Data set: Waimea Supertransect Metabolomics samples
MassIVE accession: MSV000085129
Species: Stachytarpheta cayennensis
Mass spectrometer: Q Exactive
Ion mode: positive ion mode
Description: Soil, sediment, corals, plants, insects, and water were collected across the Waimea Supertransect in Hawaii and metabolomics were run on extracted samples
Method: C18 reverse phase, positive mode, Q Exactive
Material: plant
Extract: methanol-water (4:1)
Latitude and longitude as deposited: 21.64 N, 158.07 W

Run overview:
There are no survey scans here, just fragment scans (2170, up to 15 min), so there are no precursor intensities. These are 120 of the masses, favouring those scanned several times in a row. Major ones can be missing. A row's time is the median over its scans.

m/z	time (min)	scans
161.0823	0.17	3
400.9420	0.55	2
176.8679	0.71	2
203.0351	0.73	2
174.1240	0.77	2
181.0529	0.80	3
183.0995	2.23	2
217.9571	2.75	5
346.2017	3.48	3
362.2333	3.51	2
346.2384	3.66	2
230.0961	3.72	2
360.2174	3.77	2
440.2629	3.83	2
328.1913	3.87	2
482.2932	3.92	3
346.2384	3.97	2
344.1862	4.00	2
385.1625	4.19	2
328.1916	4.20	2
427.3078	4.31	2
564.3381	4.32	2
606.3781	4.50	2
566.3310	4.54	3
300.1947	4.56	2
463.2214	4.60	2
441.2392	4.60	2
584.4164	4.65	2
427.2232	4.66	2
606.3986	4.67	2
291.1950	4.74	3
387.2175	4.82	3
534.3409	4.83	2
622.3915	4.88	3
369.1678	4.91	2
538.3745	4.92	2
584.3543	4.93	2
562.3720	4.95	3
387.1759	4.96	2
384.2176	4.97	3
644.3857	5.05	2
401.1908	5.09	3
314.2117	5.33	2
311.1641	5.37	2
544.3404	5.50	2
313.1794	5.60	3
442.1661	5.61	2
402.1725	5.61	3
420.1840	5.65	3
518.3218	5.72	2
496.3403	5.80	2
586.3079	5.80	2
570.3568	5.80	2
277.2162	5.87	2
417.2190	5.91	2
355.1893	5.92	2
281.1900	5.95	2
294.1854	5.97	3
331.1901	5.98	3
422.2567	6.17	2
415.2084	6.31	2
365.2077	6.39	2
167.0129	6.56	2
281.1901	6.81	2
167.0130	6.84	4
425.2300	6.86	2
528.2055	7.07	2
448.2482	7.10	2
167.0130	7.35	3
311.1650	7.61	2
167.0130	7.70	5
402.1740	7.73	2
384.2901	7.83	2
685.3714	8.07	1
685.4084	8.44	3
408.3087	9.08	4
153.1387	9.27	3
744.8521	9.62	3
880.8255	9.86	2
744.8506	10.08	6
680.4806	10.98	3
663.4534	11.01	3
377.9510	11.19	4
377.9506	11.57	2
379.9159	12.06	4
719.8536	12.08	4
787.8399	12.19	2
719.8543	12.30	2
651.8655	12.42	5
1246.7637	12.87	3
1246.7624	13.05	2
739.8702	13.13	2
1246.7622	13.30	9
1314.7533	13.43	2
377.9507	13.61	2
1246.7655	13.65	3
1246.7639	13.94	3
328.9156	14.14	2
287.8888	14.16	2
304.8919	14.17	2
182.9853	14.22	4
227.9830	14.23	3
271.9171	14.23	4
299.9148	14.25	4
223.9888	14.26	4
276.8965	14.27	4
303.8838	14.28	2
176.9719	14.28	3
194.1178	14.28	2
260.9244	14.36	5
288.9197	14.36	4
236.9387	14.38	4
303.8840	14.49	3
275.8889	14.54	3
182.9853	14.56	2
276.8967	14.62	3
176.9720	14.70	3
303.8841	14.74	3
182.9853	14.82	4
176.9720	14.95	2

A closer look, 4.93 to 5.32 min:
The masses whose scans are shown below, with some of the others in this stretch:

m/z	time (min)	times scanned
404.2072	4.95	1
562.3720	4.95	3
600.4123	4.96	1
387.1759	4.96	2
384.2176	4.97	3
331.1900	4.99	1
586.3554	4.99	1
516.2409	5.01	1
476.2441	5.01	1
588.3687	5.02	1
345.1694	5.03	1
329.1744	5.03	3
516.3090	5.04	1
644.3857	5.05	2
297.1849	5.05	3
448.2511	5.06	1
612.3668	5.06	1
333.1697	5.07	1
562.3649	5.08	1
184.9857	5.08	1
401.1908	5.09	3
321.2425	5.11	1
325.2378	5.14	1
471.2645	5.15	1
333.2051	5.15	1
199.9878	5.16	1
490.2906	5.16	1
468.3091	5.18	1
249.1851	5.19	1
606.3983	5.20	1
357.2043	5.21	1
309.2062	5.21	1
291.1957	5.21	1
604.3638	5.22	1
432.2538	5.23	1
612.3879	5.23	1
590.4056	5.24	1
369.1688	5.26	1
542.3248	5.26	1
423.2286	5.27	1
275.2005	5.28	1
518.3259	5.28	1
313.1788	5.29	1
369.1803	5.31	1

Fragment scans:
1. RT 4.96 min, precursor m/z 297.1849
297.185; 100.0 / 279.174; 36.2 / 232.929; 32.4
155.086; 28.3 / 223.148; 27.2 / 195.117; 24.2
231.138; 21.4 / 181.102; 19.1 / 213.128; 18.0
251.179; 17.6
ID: Composition C20H25O2+; not identified further. Estimated probability 1.00.
Fragment ions:
  155.086: C12H11+ loss of C8H14O2
  181.102: C14H13+ loss of C6H12O2
  195.117: C15H15+ loss of C5H10O2
  213.128: C15H17O+ loss of C5H8O
  223.148: C17H19+ loss of C3H6O2
  231.138: C15H19O2+ loss of C5H6
  251.179: C19H23+ loss of CH2O2
  279.174: C20H23O+ loss of H2O
  297.185: C20H25O2+ precursor

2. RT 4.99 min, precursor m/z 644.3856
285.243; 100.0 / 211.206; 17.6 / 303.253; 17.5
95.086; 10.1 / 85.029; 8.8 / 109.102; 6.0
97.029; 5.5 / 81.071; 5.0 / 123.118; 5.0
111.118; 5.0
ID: Tentative composition C29H58NO14+.
Fragment ions:
  81.071: C6H9+
  85.029: C4H5O2+
  95.086: C7H11+
  97.029: C5H5O2+
  109.102: C8H13+
  111.118: C8H15+
  123.118: C9H15+
  211.206: C14H27O+
  285.243: C17H33O3+

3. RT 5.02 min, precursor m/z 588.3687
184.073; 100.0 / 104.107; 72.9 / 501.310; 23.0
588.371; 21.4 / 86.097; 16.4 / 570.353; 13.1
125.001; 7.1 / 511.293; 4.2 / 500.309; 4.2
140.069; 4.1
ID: [M+H]+ of PC 22:3, C30H54NO8P. Estimated probability 0.93.
Fragment ions:
  86.097: C5H12N+
  104.107: C5H14NO+
  125.001: C2H6O4P+
  184.073: C5H15NO4P+
  588.371: C30H55NO8P+ precursor

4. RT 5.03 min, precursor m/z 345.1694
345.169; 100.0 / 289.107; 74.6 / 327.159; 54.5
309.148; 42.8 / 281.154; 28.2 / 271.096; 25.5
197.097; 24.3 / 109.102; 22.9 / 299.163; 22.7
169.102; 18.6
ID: Composition C20H25O5+; not identified further. Estimated probability 1.00.
Fragment ions:
  109.102: C8H13+
  169.102: C13H13+ loss of C7H12O5
  197.097: C14H13O+ loss of C6H12O4
  281.154: C19H21O2+ loss of CH2O2 + H2O
  289.107: C16H17O5+ loss of C4H8
  309.148: C20H21O3+ loss of 2 H2O
  327.159: C20H23O4+ loss of H2O
  345.169: C20H25O5+ precursor

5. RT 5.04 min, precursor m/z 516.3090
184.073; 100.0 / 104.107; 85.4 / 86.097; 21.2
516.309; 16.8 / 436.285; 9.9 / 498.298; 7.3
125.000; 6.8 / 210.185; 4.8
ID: Lipid: LPC 18:4 (C26H46NO7P, [M+H]+). Double-bond position and branching are not determined.
Fragment ions:
  86.097: C5H12N+
  104.107: C5H14NO+
  125.000: C2H6O4P+
  184.073: C5H15NO4P+
  436.285: C21H43NO6P+ loss of C5H4O
  498.298: C26H45NO6P+ loss of H2O
  516.309: C26H47NO7P+ precursor

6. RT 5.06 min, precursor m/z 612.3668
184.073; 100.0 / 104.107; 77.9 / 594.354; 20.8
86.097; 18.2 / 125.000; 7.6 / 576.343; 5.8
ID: Lipid: PC 24:5 (C32H54NO8P, [M+H]+). Only the total of carbons and double bonds is known.
Fragment ions:
  86.097: C5H12N+
  104.107: C5H14NO+
  125.000: C2H6O4P+
  184.073: C5H15NO4P+

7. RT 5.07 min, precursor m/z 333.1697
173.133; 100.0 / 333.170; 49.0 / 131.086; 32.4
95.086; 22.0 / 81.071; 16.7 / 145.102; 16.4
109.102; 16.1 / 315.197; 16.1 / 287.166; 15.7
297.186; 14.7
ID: Composition C19H25O5+; not identified further. Estimated probability 0.99.
Fragment ions:
  81.071: C6H9+
  95.086: C7H11+
  109.102: C8H13+
  131.086: C10H11+
  145.102: C11H13+ loss of C8H12O5
  173.133: C13H17+ loss of C6H8O5
  287.166: C18H23O3+ loss of CH2O2
  333.170: C19H25O5+ precursor

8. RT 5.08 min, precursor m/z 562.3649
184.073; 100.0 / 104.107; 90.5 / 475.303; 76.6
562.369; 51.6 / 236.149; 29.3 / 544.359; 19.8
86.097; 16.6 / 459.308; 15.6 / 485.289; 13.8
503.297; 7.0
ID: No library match. Formula: undetermined. Low-mass fragments fit 104.107 C5H14NO+, 86.097 C5H12N+. Commonly read as 104.107 (choline), though other structures fit.

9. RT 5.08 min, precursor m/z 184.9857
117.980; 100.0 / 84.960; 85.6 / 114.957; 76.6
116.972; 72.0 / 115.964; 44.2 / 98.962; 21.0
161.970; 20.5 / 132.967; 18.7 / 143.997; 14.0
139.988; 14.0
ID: Likely inorganic or metal-containing ion. Estimated probability 0.80.

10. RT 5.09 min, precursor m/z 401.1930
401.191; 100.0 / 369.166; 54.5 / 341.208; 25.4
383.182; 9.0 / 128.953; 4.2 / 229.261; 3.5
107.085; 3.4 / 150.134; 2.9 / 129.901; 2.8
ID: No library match. Formula candidates: C18H29N2O8+ 0.46. Low-mass fragments fit 107.085 C8H11+.

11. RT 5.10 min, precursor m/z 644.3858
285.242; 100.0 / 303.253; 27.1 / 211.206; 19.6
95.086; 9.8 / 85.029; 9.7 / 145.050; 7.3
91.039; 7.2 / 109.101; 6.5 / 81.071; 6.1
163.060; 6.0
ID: Tentative composition C29H58NO14+.
Fragment ions:
  81.071: C6H9+
  85.029: C4H5O2+
  91.039: C3H7O3+
  95.086: C7H11+
  109.101: C8H13+
  145.050: C6H9O4+
  163.060: C6H11O5+
  211.206: C14H27O+
  285.242: C17H33O3+
  303.253: C17H35O4+

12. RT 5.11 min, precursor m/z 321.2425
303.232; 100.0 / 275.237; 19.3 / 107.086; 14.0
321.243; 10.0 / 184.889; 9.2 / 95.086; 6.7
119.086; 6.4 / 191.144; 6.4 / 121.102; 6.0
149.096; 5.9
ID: [M+H]+ of C20H32O3; a weak lead is 12,15-Epoxy-13,14-dimethyloctadeca-12,14,16-trienoic acid, CC=Cc1oc(CCCCCCCCCCC(=O)O)c(C)c1C or something close to it. Estimated probability 0.55.
Fragment ions:
  95.086: C7H11+
  107.086: C8H11+
  119.086: C9H11+
  121.102: C9H13+
  149.096: C10H13O+ loss of C10H20O2
  191.144: C13H19O+ loss of C7H14O2
  275.237: C19H31O+ loss of CH2O2
  303.232: C20H31O2+ loss of H2O
  321.243: C20H33O3+ precursor

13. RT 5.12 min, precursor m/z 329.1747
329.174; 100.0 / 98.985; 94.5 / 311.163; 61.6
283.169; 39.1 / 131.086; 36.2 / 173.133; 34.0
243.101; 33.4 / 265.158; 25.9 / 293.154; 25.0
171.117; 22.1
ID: Composition C20H25O4+; not identified further. Estimated probability 1.00.
Fragment ions:
  131.086: C10H11+ loss of C10H14O4
  171.117: C13H15+ loss of C7H10O4
  173.133: C13H17+ loss of C7H8O4
  243.101: C15H15O3+ loss of C5H10O
  265.158: C19H21O+ loss of CH2O2 + H2O
  283.169: C19H23O2+ loss of CH2O2
  293.154: C20H21O2+ loss of 2 H2O
  329.174: C20H25O4+ precursor

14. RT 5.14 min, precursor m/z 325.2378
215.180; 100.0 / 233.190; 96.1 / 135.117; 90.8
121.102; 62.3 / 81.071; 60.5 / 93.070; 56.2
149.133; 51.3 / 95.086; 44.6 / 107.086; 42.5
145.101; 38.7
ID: Composition C19H33O4+; not identified further. Estimated probability 1.00.
Fragment ions:
  81.071: C6H9+
  93.070: C7H9+
  95.086: C7H11+
  107.086: C8H11+
  121.102: C9H13+
  135.117: C10H15+ loss of C9H18O4
  145.101: C11H13+
  149.133: C11H17+ loss of C8H16O4
  215.180: C16H23+
  233.190: C16H25O+ loss of C3H8O3

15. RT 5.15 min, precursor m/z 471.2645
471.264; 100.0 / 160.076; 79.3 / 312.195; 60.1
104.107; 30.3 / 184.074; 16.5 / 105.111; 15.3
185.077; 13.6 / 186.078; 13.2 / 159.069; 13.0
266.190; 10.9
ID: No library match. Formula: undetermined. Low-mass fragments fit 104.107 C5H14NO+. Commonly read as 104.107 (choline), though other structures fit.

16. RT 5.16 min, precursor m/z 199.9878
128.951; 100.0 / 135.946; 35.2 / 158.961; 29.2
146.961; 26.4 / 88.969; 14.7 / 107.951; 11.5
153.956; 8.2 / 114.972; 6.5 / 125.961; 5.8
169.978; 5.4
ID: Likely inorganic or metal-containing ion. Estimated probability 0.80.

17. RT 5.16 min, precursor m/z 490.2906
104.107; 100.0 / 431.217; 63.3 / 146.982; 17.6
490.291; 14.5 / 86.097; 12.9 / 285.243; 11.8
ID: C22H46NO7P, seen as [M+Na]+: LPC 14:0. Compound class: lysophosphatidylcholine.
Fragment ions:
  86.097: C5H12N+
  104.107: C5H14NO+
  146.982: C2H5NaO4P+
  285.243: C17H33O3+
  431.217: C19H37NaO7P+ loss of C3H9N
  490.291: C22H46NNaO7P+ precursor

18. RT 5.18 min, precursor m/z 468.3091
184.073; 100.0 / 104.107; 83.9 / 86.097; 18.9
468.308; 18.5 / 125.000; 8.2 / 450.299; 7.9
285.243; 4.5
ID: Elutes with scan 17, and the two masses fit one molecule, C22H46NO7P, as [M+Na]+ there and [M+H]+ here. [M+H]+ of LPC 14:0, C22H46NO7P (rule-based lipid annotation). The spectrum gives chain length, not branching or attachment site.
Fragment ions:
  86.097: C5H12N+
  104.107: C5H14NO+
  125.000: C2H6O4P+
  184.073: C5H15NO4P+
  285.243: C17H33O3+ loss of C5H14NO4P
  450.299: C22H45NO6P+ loss of H2O
  468.308: C22H47NO7P+ precursor

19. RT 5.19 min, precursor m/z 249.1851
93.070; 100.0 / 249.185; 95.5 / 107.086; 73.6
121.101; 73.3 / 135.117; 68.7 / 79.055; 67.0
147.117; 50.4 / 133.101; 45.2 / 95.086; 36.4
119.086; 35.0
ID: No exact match. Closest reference: FA 18:3;O ([M+H-H2O]+ 277.2162), shifted by -28.0313 (-C2H4). That gives C16H25O2+. The link is tentative.
Fragment ions:
  79.055: C6H7+ loss of C10H18O2
  93.070: C7H9+ loss of C9H16O2
  95.086: C7H11+ loss of C9H14O2
  107.086: C8H11+ loss of C8H14O2
  119.086: C9H11+ loss of C7H14O2
  121.101: C9H13+ loss of C7H12O2
  133.101: C10H13+ loss of C6H12O2
  135.117: C10H15+ loss of C6H10O2
  147.117: C11H15+ loss of C5H10O2
  249.185: C16H25O2+ precursor

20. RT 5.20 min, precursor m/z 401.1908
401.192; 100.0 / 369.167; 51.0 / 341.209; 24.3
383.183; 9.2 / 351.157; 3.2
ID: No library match. Formula candidates: C18H29N2O8+ 0.43.

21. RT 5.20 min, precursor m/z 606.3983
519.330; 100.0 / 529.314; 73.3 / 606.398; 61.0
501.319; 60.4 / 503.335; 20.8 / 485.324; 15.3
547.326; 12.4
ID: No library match. Formula candidates: C32H57NNaO8+ 0.21. Neutral losses: C3H9N to 547.326.

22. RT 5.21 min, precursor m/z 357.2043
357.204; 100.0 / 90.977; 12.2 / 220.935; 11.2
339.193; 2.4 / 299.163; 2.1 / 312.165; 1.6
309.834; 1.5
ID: Tentative composition C20H30NaO4+.

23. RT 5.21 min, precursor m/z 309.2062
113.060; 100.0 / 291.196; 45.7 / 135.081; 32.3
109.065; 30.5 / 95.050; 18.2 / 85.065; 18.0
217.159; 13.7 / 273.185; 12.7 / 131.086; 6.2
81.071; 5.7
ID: Composition C18H29O4+; not identified further. Estimated probability 0.97.
Fragment ions:
  81.071: C6H9+
  85.065: C5H9O+
  95.050: C6H7O+
  109.065: C7H9O+
  113.060: C6H9O2+ loss of C12H20O2
  131.086: C10H11+ loss of C8H18O4
  135.081: C9H11O+ loss of C9H18O3
  217.159: C15H21O+ loss of C3H8O3
  273.185: C18H25O2+ loss of 2 H2O
  291.196: C18H27O3+ loss of H2O

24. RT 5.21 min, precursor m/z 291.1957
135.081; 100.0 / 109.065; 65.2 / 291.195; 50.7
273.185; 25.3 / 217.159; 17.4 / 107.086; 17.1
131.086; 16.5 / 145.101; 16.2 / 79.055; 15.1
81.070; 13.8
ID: Composition C18H27O3+; not identified further. Estimated probability 1.00.
Fragment ions:
  79.055: C6H7+
  81.070: C6H9+
  107.086: C8H11+ loss of C10H16O3
  109.065: C7H9O+ loss of C11H18O2
  131.086: C10H11+ loss of C8H16O3
  135.081: C9H11O+ loss of C9H16O2
  145.101: C11H13+ loss of C7H14O3
  217.159: C15H21O+ loss of C3H6O2
  273.185: C18H25O2+ loss of H2O
  291.195: C18H27O3+ precursor

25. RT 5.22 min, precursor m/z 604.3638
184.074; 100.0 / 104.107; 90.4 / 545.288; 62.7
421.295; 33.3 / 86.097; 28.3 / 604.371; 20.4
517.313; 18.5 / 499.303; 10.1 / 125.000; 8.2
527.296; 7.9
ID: Composition C30H55NO9P+; not identified further. Estimated probability 0.93. Likely class: Glycerophospholipids.
Fragment ions:
  86.097: C5H12N+
  104.107: C5H14NO+
  125.000: C2H6O4P+
  184.074: C5H15NO4P+
  421.295: C25H41O5+ loss of C5H14NO4P
  499.303: C23H48O9P+ loss of C7H7N
  545.288: C27H46O9P+ loss of C3H9N

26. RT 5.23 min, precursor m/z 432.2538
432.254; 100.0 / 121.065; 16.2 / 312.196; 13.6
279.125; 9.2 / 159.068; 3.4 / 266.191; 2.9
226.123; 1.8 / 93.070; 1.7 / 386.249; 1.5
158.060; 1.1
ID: Tentative composition C28H34NO3+. Estimated probability 0.67.
Fragment ions:
  93.070: C7H9+
  121.065: C8H9O+
  158.060: C10H8NO+
  159.068: C10H9NO+•
  226.123: C15H16NO+
  266.191: C19H24N+ loss of C9H10O3
  279.125: C18H17NO2+•
  312.196: C20H26NO2+ loss of C8H8O
  386.249: C27H32NO+ loss of CH2O2
  432.254: C28H34NO3+ precursor

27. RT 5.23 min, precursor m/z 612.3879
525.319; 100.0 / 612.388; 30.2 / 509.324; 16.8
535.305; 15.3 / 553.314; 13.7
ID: Tentative composition C34H55NNaO7+.
Fragment ions:
  509.324: C30H46NaO5+ loss of C4H9NO2
  525.319: C30H46NaO6+ loss of C4H9NO
  553.314: C31H46NaO7+ loss of C3H9N
  612.388: C34H55NNaO7+ precursor

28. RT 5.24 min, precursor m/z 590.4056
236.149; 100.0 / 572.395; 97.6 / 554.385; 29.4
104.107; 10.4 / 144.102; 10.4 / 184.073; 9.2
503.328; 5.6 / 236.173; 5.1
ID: Likely formula C34H55NO7 ([M+H]+, ion C34H56NO7+). Estimated probability 0.77.
Fragment ions:
  104.107: C5H14NO+
  144.102: C7H14NO2+
  236.149: C10H22NO5+
  554.385: C34H52NO5+ loss of 2 H2O
  572.395: C34H54NO6+ loss of H2O

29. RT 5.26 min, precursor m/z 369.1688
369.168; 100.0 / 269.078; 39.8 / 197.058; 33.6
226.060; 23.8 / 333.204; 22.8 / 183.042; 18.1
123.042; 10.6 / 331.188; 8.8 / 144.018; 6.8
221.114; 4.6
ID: Tentative composition C20H26NaO5+. Estimated probability 0.52.
Fragment ions:
  123.042: C5H8NaO2+
  144.018: C7H5NaO2+•
  183.042: C10H8NaO2+ loss of C10H18O3
  197.058: C11H10NaO2+ loss of C9H16O3
  226.060: C12H11NaO3+•
  269.078: C14H14NaO4+ loss of C6H12O
  369.168: C20H26NaO5+ precursor

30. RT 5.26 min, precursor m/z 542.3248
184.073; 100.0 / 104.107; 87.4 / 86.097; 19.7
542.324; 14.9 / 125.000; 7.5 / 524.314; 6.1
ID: Lipid: LPC 20:5 (C28H48NO7P, [M+H]+). Double-bond position and branching are not determined.
Fragment ions:
  86.097: C5H12N+
  104.107: C5H14NO+
  125.000: C2H6O4P+
  184.073: C5H15NO4P+
  524.314: C28H47NO6P+ loss of H2O
  542.324: C28H49NO7P+ precursor

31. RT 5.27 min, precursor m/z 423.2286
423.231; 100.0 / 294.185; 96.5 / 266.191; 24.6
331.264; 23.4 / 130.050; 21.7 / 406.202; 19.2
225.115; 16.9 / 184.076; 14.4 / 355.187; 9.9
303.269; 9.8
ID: Tentative composition C25H31N2O4+. Estimated probability 0.63.
Fragment ions:
  130.050: C5H8NO3+
  184.076: C12H10NO+
  225.115: C15H15NO+•
  266.191: C19H24N+ loss of C6H7NO4
  294.185: C20H24NO+ loss of C5H7NO3
  406.202: C25H28NO4+ loss of NH3
  423.231: C25H31N2O4+ precursor

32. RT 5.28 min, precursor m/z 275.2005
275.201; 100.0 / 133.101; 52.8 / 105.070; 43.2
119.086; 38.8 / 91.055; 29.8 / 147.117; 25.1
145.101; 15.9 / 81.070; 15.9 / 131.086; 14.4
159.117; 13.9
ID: Composition C18H27O2+; not identified further. Estimated probability 1.00. Likely class: Fatty Acyls.
Fragment ions:
  81.070: C6H9+ loss of C12H18O2
  91.055: C7H7+ loss of C11H20O2
  105.070: C8H9+ loss of C10H18O2
  119.086: C9H11+ loss of C9H16O2
  131.086: C10H11+ loss of C8H16O2
  133.101: C10H13+ loss of C8H14O2
  145.101: C11H13+ loss of C7H14O2
  147.117: C11H15+ loss of C7H12O2
  159.117: C12H15+ loss of C6H12O2
  275.201: C18H27O2+ precursor

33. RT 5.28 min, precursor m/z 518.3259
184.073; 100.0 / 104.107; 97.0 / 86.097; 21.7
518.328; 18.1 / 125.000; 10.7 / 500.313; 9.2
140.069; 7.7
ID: Level 3: LPC 18:3 | C26H48NO7P | [M+H]+.
Fragment ions:
  86.097: C5H12N+
  104.107: C5H14NO+
  125.000: C2H6O4P+
  184.073: C5H15NO4P+
  500.313: C26H47NO6P+ loss of H2O
  518.328: C26H49NO7P+ precursor

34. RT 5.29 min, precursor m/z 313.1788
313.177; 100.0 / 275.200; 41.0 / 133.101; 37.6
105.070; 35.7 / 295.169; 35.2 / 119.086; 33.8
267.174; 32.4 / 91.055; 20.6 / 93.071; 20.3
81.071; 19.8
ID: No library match. Formula: undetermined. Neutral losses: H2O to 295.169, CH2O2 to 267.174. Low-mass fragments fit 133.101 C10H13+, 119.086 C9H11+, 105.070 C8H9+, 93.071 C7H9+, 91.055 C7H7+, 81.071 C6H9+. Commonly read as 91.055 (benzyl or tropylium), though other structures fit.

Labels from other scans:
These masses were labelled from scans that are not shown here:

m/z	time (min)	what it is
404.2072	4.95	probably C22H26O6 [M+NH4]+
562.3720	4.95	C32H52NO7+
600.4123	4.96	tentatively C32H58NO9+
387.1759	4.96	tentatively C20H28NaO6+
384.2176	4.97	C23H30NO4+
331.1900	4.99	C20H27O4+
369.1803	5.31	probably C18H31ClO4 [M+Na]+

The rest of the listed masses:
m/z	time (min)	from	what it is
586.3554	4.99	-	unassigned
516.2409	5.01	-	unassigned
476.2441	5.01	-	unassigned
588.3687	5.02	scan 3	PC 22:3, C30H54NO8P [M+H]+
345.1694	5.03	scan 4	C20H25O5+
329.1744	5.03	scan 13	C20H25O4+
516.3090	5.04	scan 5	LPC 18:4, C26H46NO7P [M+H]+
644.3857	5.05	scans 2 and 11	tentatively C29H58NO14+
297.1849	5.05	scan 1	C20H25O2+
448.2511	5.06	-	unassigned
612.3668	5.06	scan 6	PC 24:5, C32H54NO8P [M+H]+
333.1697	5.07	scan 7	C19H25O5+
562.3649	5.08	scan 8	unassigned
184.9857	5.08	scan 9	probably an inorganic or metal-containing ion
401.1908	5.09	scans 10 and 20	unassigned
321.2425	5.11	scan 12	tentatively 12,15-Epoxy-13,14-dimethyloctadeca-12,14,16-trienoic acid or an isomer, C20H32O3 [M+H]+
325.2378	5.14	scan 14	C19H33O4+
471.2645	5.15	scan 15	unassigned
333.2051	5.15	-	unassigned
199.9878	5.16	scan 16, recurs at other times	probably an inorganic or metal-containing ion (perhaps background, or a peak's tail)
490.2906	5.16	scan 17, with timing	probably [M+Na]+ of the molecule that gives 468.3091 (LPC 14:0)
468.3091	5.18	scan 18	LPC 14:0, C22H46NO7P [M+H]+
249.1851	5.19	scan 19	C16H25O2+
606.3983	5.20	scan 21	unassigned
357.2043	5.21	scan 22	tentatively C20H30NaO4+
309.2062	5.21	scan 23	C18H29O4+
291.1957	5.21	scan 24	C18H27O3+
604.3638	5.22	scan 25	C30H55NO9P+
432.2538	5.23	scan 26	tentatively C28H34NO3+
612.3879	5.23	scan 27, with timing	probably [M+Na]+ of the molecule that gives 590.4056 (C34H55NO7)
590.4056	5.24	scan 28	probably C34H55NO7 [M+H]+
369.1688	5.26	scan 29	tentatively C20H26NaO5+
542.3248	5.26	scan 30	LPC 20:5, C28H48NO7P [M+H]+
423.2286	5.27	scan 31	tentatively C25H31N2O4+
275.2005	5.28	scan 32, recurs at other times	C18H27O2+ (perhaps background, or a peak's tail)
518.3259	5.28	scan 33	LPC 18:3, C26H48NO7P [M+H]+
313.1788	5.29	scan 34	unassigned

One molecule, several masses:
- At 5.18 min, 2 masses probably come from one molecule, LPC 14:0 (C22H46NO7P): 468.3091 [M+H]+ and 490.2906 [M+Na]+.
- At 5.24 min, 2 masses probably come from one molecule, C34H55NO7: 590.4056 [M+H]+ and 612.3879 [M+Na]+.